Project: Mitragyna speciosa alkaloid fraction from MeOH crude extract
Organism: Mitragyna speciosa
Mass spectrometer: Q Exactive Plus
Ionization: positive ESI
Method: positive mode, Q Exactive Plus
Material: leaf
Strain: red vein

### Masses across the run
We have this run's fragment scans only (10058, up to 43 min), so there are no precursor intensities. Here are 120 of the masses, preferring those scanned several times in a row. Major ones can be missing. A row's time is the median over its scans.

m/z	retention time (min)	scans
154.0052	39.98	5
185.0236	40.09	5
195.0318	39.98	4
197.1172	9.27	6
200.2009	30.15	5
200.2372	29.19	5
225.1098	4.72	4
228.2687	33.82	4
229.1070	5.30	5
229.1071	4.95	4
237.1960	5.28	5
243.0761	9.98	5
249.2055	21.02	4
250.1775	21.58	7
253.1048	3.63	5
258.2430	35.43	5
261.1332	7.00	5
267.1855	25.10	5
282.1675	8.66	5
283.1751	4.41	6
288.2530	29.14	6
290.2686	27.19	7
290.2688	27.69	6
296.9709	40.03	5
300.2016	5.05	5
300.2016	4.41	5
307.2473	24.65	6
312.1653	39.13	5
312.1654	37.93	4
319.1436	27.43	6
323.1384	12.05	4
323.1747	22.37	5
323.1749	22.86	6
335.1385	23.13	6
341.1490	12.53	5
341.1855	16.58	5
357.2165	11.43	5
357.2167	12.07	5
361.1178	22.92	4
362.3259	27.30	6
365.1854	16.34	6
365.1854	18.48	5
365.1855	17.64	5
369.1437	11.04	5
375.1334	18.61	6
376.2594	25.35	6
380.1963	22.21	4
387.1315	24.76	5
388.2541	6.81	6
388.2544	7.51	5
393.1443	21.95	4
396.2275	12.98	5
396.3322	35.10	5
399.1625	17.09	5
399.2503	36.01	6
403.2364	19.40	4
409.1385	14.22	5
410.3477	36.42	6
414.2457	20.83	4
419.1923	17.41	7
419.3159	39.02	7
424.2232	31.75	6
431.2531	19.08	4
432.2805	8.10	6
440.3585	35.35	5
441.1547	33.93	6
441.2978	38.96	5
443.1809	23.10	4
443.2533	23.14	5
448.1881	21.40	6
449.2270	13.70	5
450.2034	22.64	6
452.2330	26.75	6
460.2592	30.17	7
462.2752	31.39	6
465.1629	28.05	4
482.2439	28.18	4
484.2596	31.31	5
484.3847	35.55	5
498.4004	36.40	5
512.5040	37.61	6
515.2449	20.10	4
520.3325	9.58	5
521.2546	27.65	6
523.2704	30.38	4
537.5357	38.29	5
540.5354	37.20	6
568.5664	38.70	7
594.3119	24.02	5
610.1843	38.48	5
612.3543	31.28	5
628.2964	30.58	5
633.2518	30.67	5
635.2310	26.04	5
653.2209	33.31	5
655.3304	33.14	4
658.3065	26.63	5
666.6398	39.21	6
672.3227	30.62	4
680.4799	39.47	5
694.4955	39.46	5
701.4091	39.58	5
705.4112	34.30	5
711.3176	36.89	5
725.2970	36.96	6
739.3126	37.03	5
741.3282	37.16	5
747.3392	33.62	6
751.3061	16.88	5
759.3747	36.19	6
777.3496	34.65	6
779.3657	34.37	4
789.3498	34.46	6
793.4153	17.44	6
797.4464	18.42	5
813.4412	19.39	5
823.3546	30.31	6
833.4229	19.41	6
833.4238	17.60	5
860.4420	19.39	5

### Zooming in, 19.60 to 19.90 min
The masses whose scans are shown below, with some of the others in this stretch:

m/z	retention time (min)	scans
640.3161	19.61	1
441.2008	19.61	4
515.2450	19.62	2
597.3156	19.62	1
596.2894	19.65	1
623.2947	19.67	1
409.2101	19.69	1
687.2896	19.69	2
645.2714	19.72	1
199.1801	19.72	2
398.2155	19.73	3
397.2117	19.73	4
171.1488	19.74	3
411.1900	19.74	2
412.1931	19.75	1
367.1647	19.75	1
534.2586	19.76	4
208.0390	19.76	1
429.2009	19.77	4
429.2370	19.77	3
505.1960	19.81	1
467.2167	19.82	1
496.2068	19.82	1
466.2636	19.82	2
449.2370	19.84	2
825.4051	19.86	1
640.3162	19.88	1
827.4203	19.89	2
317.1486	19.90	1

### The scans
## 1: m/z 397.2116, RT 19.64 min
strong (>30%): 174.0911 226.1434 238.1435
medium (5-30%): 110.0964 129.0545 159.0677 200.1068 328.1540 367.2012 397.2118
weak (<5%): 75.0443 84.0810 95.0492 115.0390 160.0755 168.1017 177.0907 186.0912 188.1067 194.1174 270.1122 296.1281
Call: Ion C23H29N2O4+, likely [M+H]+ of C23H28N2O4; structure open.
Peak formulas, by exact mass:
  75.0443 = C3H7O2+
  84.0810 = C5H10N+
  110.0964 = C7H12N+
  115.0390 = C5H7O3+
  129.0545 = C6H9O3+
  160.0755 = C10H10NO+
  168.1017 = C9H14NO2+
  174.0911 = C11H12NO+
  188.1067 = C12H14NO+
  200.1068 = C13H14NO+ (loss of C10H15NO3)
  226.1434 = C12H20NO3+ (loss of C11H9NO)
  238.1435 = C13H20NO3+ (loss of C10H9NO)
  328.1540 = C19H22NO4+ (loss of C4H7N)
  367.2012 = C22H27N2O3+ (loss of CH2O)
  397.2118 = C23H29N2O4+ precursor
Ranked candidates for C23H28N2O4 [M+H]+:
  Paynantheine, C=CC1CN2CCc3c([nH]c4cccc(OC)c34)C2CC1C(=COC)C(=O)OC 0.30
  something else 0.70

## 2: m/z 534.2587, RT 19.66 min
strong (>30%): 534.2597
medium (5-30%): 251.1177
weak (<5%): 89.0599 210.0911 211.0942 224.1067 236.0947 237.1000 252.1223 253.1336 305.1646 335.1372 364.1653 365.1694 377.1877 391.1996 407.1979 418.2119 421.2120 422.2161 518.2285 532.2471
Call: Best ion formula, uncertain: C30H36N3O6+.
Peak formulas, by exact mass:
  210.0911 = C14H12NO+
  224.1067 = C15H14NO+
  251.1177 = C16H15N2O+
  253.1336 = C16H17N2O+
  305.1646 = C20H21N2O+
  364.1653 = C21H22N3O3+ (loss of C9H14O3)
  377.1877 = C23H25N2O3+ (loss of C7H11NO3)
  407.1979 = C24H27N2O4+ (loss of C6H9NO2)
  418.2119 = C25H28N3O3+ (loss of C5H8O3)
  421.2120 = C25H29N2O4+ (loss of C5H7NO2)
  518.2285 = C29H32N3O6+ (loss of CH4)
  534.2597 = C30H36N3O6+ precursor

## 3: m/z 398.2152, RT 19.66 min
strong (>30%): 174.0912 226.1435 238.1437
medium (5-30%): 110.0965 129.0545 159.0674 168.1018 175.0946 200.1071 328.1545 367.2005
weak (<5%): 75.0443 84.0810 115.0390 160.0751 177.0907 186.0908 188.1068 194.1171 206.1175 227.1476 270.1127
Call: Ion C23H29N2O4+, likely [M+H]+ of C23H28N2O4; structure open. The selected precursor is its M+1 isotope peak.

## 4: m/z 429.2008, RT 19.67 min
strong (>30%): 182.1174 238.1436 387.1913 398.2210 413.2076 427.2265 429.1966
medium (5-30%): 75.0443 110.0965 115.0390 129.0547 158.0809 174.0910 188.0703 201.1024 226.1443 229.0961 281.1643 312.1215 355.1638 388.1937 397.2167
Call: Precursor loses C2H2O to 387.1913. Fragments with one fitting formula: 115.0390 C5H7O3+, 110.0965 C7H12N+, 75.0443 C3H7O2+.

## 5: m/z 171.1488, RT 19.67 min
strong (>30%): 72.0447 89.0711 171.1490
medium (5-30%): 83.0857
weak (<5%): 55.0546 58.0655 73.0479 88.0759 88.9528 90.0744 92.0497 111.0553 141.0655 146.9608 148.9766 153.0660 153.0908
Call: Ion C9H19N2O+, likely [M+H]+ of C9H18N2O; structure open.
Peak formulas, by exact mass:
  55.0546 = C4H7+ (loss of C5H12N2O)
  72.0447 = C3H6NO+ (loss of C6H13N)
  83.0857 = C6H11+ (loss of C3H8N2O)
  88.0759 = C4H10NO+ (loss of C5H9N)
  89.0711 = C3H9N2O+ (loss of C6H10)
  171.1490 = C9H19N2O+ precursor
Ranked candidates for C9H18N2O [M+H]+:
  3-Cyclohexyl-1,1-dimethylurea, CN(C)C(=O)NC1CCCCC1 0.14
  something else 0.86

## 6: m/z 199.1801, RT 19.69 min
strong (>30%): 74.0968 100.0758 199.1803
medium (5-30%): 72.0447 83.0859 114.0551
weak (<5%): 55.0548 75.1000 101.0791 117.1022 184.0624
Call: Ion C11H23N2O+, likely [M+H]+ of C11H22N2O; structure open. Class: Organic carbonic acids and derivatives.
Peak formulas, by exact mass:
  72.0447 = C3H6NO+ (loss of C8H17N)
  74.0968 = C4H12N+ (loss of C7H11NO)
  83.0859 = C6H11+ (loss of C5H12N2O)
  100.0758 = C5H10NO+ (loss of C6H13N)
  199.1803 = C11H23N2O+ precursor
Ranked candidates for C11H22N2O [M+H]+:
  3-cyclohexyl-1,1-diethylurea, CCN(CC)C(=O)NC1CCCCC1 0.20
  something else 0.80

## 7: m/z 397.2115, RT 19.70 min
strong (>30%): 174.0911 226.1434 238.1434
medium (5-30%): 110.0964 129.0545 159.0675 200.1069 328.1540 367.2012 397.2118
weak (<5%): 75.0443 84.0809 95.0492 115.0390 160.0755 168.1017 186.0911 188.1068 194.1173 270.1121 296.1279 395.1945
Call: Ion C23H29N2O4+, likely [M+H]+ of C23H28N2O4; structure open.
Peak formulas, by exact mass:
  75.0443 = C3H7O2+
  84.0809 = C5H10N+
  110.0964 = C7H12N+
  115.0390 = C5H7O3+
  129.0545 = C6H9O3+
  160.0755 = C10H10NO+
  168.1017 = C9H14NO2+
  174.0911 = C11H12NO+
  188.1068 = C12H14NO+
  200.1069 = C13H14NO+ (loss of C10H15NO3)
  226.1434 = C12H20NO3+ (loss of C11H9NO)
  238.1434 = C13H20NO3+ (loss of C10H9NO)
  328.1540 = C19H22NO4+ (loss of C4H7N)
  367.2012 = C22H27N2O3+ (loss of CH2O)
  397.2118 = C23H29N2O4+ precursor
Ranked candidates for C23H28N2O4 [M+H]+:
  Paynantheine, C=CC1CN2CCc3c([nH]c4cccc(OC)c34)C2CC1C(=COC)C(=O)OC 0.31
  something else 0.69

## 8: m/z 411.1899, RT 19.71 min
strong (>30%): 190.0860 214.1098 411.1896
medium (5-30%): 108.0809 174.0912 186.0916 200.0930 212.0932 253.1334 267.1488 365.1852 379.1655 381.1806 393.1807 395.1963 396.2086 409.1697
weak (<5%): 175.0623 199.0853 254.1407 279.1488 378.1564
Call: The ion is C23H27N2O5+.
Peak formulas, by exact mass:
  108.0809 = C7H10N+
  174.0912 = C11H12NO+
  186.0916 = C12H12NO+
  190.0860 = C11H12NO2+
  200.0930 = C9H14NO4+
  214.1098 = C13H14N2O+•
  253.1334 = C16H17N2O+ (loss of C7H10O4)
  267.1488 = C17H19N2O+ (loss of C6H8O4)
  279.1488 = C18H19N2O+ (loss of C5H8O4)
  365.1852 = C22H25N2O3+ (loss of CH2O2)
  379.1655 = C22H23N2O4+ (loss of CH4O)
  381.1806 = C22H25N2O4+ (loss of CH2O)
  393.1807 = C23H25N2O4+ (loss of H2O)
  411.1896 = C23H27N2O5+ precursor

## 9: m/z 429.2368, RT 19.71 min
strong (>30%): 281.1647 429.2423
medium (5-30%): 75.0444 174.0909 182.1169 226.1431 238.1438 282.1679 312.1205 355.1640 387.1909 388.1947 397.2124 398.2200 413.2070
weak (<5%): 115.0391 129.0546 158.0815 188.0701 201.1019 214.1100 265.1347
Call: Precursor loses C3H6 to 387.1909. Fragments with one fitting formula: 75.0444 C3H7O2+.

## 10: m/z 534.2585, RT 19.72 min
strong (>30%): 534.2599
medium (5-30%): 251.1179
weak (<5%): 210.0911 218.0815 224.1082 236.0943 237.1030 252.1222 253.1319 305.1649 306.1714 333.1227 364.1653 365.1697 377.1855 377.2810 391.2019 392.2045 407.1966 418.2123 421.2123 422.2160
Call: Best ion formula, uncertain: C30H36N3O6+.
Peak formulas, by exact mass:
  210.0911 = C14H12NO+
  218.0815 = C12H12NO3+
  251.1179 = C16H15N2O+
  305.1649 = C20H21N2O+
  333.1227 = C20H17N2O3+
  364.1653 = C21H22N3O3+ (loss of C9H14O3)
  377.1855 = C23H25N2O3+ (loss of C7H11NO3)
  391.2019 = C24H27N2O3+ (loss of C6H9NO3)
  407.1966 = C24H27N2O4+ (loss of C6H9NO2)
  418.2123 = C25H28N3O3+ (loss of C5H8O3)
  421.2123 = C25H29N2O4+ (loss of C5H7NO2)
  534.2599 = C30H36N3O6+ precursor

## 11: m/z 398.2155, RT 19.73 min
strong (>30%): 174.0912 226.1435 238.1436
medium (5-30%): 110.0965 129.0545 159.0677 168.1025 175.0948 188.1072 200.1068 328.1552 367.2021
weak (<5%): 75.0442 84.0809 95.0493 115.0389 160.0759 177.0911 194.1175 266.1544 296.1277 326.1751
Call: Ion C23H29N2O4+, likely [M+H]+ of C23H28N2O4; structure open. The selected precursor is its M+1 isotope peak.

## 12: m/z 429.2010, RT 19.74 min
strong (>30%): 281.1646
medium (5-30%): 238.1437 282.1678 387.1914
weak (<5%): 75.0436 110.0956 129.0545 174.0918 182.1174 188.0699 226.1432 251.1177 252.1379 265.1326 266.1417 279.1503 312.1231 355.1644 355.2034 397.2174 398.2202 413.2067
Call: Ion C23H29N2O6+, likely [M+H]+ of C23H28N2O6; structure open.
Peak formulas, by exact mass:
  182.1174 = C10H16NO2+
  238.1437 = C13H20NO3+ (loss of C10H9NO3)
  251.1177 = C16H15N2O+ (loss of C7H14O5)
  281.1646 = C18H21N2O+ (loss of C5H8O5)
  387.1914 = C21H27N2O5+ (loss of C2H2O)

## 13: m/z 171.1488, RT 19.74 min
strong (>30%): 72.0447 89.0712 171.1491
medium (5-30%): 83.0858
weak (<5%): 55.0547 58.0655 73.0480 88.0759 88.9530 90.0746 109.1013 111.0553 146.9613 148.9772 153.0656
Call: Ion C9H19N2O+, likely [M+H]+ of C9H18N2O; structure open.
Peak formulas, by exact mass:
  55.0547 = C4H7+ (loss of C5H12N2O)
  72.0447 = C3H6NO+ (loss of C6H13N)
  83.0858 = C6H11+ (loss of C3H8N2O)
  89.0712 = C3H9N2O+ (loss of C6H10)
  171.1491 = C9H19N2O+ precursor
Ranked candidates for C9H18N2O [M+H]+:
  3-Cyclohexyl-1,1-dimethylurea, CN(C)C(=O)NC1CCCCC1 0.14
  something else 0.86

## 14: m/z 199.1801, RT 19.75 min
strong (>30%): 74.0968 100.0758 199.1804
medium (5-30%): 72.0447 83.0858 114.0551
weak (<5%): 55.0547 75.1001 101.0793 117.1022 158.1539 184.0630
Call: Ion C11H23N2O+, likely [M+H]+ of C11H22N2O; structure open. Class: Organic carbonic acids and derivatives.
Peak formulas, by exact mass:
  72.0447 = C3H6NO+ (loss of C8H17N)
  74.0968 = C4H12N+ (loss of C7H11NO)
  83.0858 = C6H11+ (loss of C5H12N2O)
  100.0758 = C5H10NO+ (loss of C6H13N)
  199.1804 = C11H23N2O+ precursor
Ranked candidates for C11H22N2O [M+H]+:
  3-cyclohexyl-1,1-diethylurea, CCN(CC)C(=O)NC1CCCCC1 0.20
  something else 0.80

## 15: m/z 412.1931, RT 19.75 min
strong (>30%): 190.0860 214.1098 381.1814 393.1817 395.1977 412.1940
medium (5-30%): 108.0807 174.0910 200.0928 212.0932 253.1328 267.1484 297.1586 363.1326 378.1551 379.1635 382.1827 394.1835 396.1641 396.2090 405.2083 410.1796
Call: Best ion formula, uncertain: C23H27N2O5+. The selected precursor is its M+1 isotope peak.

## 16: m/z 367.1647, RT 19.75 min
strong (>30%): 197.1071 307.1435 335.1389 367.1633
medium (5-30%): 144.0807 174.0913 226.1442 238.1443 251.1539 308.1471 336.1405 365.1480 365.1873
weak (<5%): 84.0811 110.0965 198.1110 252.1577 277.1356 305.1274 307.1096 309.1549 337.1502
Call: The ion is C21H23N2O4+. Possibly formed in the source.
Peak formulas, by exact mass:
  110.0965 = C7H12N+
  144.0807 = C10H10N+
  174.0913 = C11H12NO+ (loss of C10H11NO3)
  197.1071 = C13H13N2+ (loss of C8H10O4)
  251.1539 = C17H19N2+ (loss of C4H4O4)
  305.1274 = C19H17N2O2+ (loss of C2H6O2)
  307.1435 = C19H19N2O2+ (loss of C2H4O2)
  335.1389 = C20H19N2O3+ (loss of CH4O)
  367.1633 = C21H23N2O4+ precursor

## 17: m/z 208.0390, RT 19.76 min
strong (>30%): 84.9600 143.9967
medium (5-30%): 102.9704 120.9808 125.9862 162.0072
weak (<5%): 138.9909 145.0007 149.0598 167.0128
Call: Likely calcium adduct ion: CaC7H10N3O2+.

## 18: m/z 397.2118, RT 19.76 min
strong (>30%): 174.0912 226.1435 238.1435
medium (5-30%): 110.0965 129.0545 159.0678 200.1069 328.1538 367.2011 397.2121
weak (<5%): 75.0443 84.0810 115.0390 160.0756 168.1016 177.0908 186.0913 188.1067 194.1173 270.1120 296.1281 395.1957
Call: Ion C23H29N2O4+, likely [M+H]+ of C23H28N2O4; structure open.
Peak formulas, by exact mass:
  75.0443 = C3H7O2+
  84.0810 = C5H10N+
  110.0965 = C7H12N+
  115.0390 = C5H7O3+
  129.0545 = C6H9O3+
  168.1016 = C9H14NO2+
  174.0912 = C11H12NO+
  188.1067 = C12H14NO+
  200.1069 = C13H14NO+ (loss of C10H15NO3)
  226.1435 = C12H20NO3+ (loss of C11H9NO)
  238.1435 = C13H20NO3+ (loss of C10H9NO)
  328.1538 = C19H22NO4+ (loss of C4H7N)
  367.2011 = C22H27N2O3+ (loss of CH2O)
  397.2121 = C23H29N2O4+ precursor
Ranked candidates for C23H28N2O4 [M+H]+:
  Paynantheine, C=CC1CN2CCc3c([nH]c4cccc(OC)c34)C2CC1C(=COC)C(=O)OC 0.31
  something else 0.69

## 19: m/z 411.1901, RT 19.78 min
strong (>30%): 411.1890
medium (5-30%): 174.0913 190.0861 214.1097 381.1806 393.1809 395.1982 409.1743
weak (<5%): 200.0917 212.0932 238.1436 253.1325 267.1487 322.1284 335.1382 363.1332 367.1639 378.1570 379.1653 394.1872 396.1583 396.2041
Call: The ion is C23H27N2O5+.
Peak formulas, by exact mass:
  174.0913 = C11H12NO+
  190.0861 = C11H12NO2+
  200.0917 = C9H14NO4+
  214.1097 = C13H14N2O+•
  238.1436 = C13H20NO3+ (loss of C10H7NO2)
  253.1325 = C16H17N2O+ (loss of C7H10O4)
  267.1487 = C17H19N2O+ (loss of C6H8O4)
  335.1382 = C20H19N2O3+ (loss of C3H8O2)
  363.1332 = C21H19N2O4+
  367.1639 = C21H23N2O4+ (loss of C2H4O)
  378.1570 = C22H22N2O4+•
  379.1653 = C22H23N2O4+ (loss of CH4O)
  381.1806 = C22H25N2O4+ (loss of CH2O)
  393.1809 = C23H25N2O4+ (loss of H2O)
  411.1890 = C23H27N2O5+ precursor

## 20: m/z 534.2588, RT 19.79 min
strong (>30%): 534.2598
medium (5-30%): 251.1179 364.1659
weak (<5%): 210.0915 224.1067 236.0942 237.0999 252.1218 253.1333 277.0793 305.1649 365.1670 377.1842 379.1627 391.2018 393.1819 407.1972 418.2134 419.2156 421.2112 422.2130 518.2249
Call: Best ion formula, uncertain: C30H36N3O6+.
Peak formulas, by exact mass:
  210.0915 = C14H12NO+
  224.1067 = C15H14NO+
  236.0942 = C15H12N2O+•
  251.1179 = C16H15N2O+
  253.1333 = C16H17N2O+
  305.1649 = C20H21N2O+
  364.1659 = C21H22N3O3+ (loss of C9H14O3)
  391.2018 = C24H27N2O3+ (loss of C6H9NO3)
  393.1819 = C23H25N2O4+ (loss of C7H11NO2)
  418.2134 = C25H28N3O3+ (loss of C5H8O3)
  421.2112 = C25H29N2O4+ (loss of C5H7NO2)
  534.2598 = C30H36N3O6+ precursor

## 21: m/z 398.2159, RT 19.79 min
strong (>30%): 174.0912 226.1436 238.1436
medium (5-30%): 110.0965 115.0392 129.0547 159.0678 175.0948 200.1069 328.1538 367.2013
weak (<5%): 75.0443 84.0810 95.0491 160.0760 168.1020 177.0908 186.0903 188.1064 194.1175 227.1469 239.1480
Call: Ion C23H29N2O4+, likely [M+H]+ of C23H28N2O4; structure open. The selected precursor is its M+1 isotope peak.

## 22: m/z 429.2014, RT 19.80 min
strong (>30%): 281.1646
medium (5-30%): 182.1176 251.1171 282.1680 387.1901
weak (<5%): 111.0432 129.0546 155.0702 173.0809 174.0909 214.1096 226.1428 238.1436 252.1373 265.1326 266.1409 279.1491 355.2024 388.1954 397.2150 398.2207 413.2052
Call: Ion C23H29N2O6+, likely [M+H]+ of C23H28N2O6; structure open.
Peak formulas, by exact mass:
  155.0702 = C8H11O3+
  174.0909 = C11H12NO+
  182.1176 = C10H16NO2+
  238.1436 = C13H20NO3+ (loss of C10H9NO3)
  251.1171 = C16H15N2O+ (loss of C7H14O5)
  265.1326 = C17H17N2O+ (loss of C6H12O5)
  281.1646 = C18H21N2O+ (loss of C5H8O5)
  387.1901 = C21H27N2O5+ (loss of C2H2O)

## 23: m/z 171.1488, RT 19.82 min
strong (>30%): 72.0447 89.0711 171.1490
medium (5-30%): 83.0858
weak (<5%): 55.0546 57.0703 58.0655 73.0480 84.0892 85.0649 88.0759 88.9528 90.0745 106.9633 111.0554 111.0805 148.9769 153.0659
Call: Ion C9H19N2O+, likely [M+H]+ of C9H18N2O; structure open.
Peak formulas, by exact mass:
  55.0546 = C4H7+ (loss of C5H12N2O)
  72.0447 = C3H6NO+ (loss of C6H13N)
  83.0858 = C6H11+ (loss of C3H8N2O)
  89.0711 = C3H9N2O+ (loss of C6H10)
  171.1490 = C9H19N2O+ precursor
Ranked candidates for C9H18N2O [M+H]+:
  3-Cyclohexyl-1,1-dimethylurea, CN(C)C(=O)NC1CCCCC1 0.14
  something else 0.86

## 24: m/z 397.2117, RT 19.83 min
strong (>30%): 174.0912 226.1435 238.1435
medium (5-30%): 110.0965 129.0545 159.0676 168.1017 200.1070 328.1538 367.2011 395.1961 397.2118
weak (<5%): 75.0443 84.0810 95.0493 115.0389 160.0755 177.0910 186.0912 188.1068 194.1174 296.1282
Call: Ion C23H29N2O4+, likely [M+H]+ of C23H28N2O4; structure open.
Peak formulas, by exact mass:
  75.0443 = C3H7O2+
  110.0965 = C7H12N+
  115.0389 = C5H7O3+
  129.0545 = C6H9O3+
  168.1017 = C9H14NO2+
  174.0912 = C11H12NO+
  188.1068 = C12H14NO+
  200.1070 = C13H14NO+ (loss of C10H15NO3)
  226.1435 = C12H20NO3+ (loss of C11H9NO)
  238.1435 = C13H20NO3+ (loss of C10H9NO)
  328.1538 = C19H22NO4+ (loss of C4H7N)
  367.2011 = C22H27N2O3+ (loss of CH2O)
  397.2118 = C23H29N2O4+ precursor
Ranked candidates for C23H28N2O4 [M+H]+:
  Paynantheine, C=CC1CN2CCc3c([nH]c4cccc(OC)c34)C2CC1C(=COC)C(=O)OC 0.31
  something else 0.69

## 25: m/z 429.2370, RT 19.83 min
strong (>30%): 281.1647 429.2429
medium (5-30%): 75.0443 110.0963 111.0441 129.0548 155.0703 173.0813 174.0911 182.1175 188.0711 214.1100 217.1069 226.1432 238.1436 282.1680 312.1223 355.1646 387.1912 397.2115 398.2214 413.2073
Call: Precursor loses C3H6 to 387.1912. Fragments with one fitting formula: 110.0963 C7H12N+, 75.0443 C3H7O2+. Candidate ion formulas, none certain: C24H33N2O5+ 0.16.

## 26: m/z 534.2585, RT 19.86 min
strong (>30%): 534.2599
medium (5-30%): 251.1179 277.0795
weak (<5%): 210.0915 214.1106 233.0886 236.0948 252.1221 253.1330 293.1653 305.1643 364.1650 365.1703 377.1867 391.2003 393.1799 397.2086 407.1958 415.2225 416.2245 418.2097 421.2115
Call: Best ion formula, uncertain: C30H36N3O6+.
Peak formulas, by exact mass:
  210.0915 = C14H12NO+
  251.1179 = C16H15N2O+
  253.1330 = C16H17N2O+
  293.1653 = C19H21N2O+
  305.1643 = C20H21N2O+
  364.1650 = C21H22N3O3+ (loss of C9H14O3)
  377.1867 = C23H25N2O3+ (loss of C7H11NO3)
  391.2003 = C24H27N2O3+ (loss of C6H9NO3)
  393.1799 = C23H25N2O4+ (loss of C7H11NO2)
  407.1958 = C24H27N2O4+ (loss of C6H9NO2)
  415.2225 = C23H31N2O5+ (loss of C7H5NO)
  416.2245 = C27H30NO3+ (loss of C3H6N2O3)
  421.2115 = C25H29N2O4+ (loss of C5H7NO2)
  534.2599 = C30H36N3O6+ precursor

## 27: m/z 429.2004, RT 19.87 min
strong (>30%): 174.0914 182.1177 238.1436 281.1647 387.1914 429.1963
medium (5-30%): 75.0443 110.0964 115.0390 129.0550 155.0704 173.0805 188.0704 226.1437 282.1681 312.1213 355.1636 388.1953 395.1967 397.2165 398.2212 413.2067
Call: Precursor loses C2H2O to 387.1914. Fragments with one fitting formula: 129.0550 C6H9O3+, 115.0390 C5H7O3+, 110.0964 C7H12N+, 75.0443 C3H7O2+.

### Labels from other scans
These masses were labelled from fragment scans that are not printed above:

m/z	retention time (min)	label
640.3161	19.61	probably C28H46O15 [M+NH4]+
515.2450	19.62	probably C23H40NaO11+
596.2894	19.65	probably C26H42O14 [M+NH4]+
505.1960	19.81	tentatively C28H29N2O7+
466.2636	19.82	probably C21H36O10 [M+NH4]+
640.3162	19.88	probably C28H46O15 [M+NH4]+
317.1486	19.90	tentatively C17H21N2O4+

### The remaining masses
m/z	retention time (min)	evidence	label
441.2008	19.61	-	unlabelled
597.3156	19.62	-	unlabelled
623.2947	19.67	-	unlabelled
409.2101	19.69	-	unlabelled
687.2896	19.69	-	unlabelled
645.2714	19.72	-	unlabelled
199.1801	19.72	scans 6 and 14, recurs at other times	probably C11H22N2O [M+H]+ (perhaps background, or a peak's tail)
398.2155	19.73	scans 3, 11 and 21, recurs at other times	perhaps an isotope peak of C23H29N2O4+ (perhaps background, or a peak's tail)
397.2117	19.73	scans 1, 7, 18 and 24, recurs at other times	probably C23H28N2O4 [M+H]+ (perhaps background, or a peak's tail)
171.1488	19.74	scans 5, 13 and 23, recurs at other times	probably C9H18N2O [M+H]+ (perhaps background, or a peak's tail)
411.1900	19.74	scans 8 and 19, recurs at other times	C23H27N2O5+ (perhaps background, or a peak's tail)
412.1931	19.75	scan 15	perhaps an isotope peak of C23H27N2O5+
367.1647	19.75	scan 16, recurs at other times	C21H23N2O4+ (perhaps background, or a peak's tail)
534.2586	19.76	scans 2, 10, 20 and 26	tentatively C30H36N3O6+
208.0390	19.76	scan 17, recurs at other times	probably a calcium adduct ion (perhaps background, or a peak's tail)
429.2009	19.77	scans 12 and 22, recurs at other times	probably C23H28N2O6 [M+H]+ (perhaps background, or a peak's tail)
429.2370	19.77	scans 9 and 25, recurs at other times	unlabelled (perhaps background, or a peak's tail)
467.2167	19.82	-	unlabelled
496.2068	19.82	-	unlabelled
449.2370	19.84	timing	probably [M+H]+ of the molecule that gives 466.2636 (C21H36O10)
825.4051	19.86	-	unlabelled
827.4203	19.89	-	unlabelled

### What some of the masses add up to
- At 19.82 min, 2 masses probably come from one molecule, C21H36O10: 466.2636 [M+NH4]+ and 449.2370 [M+H]+.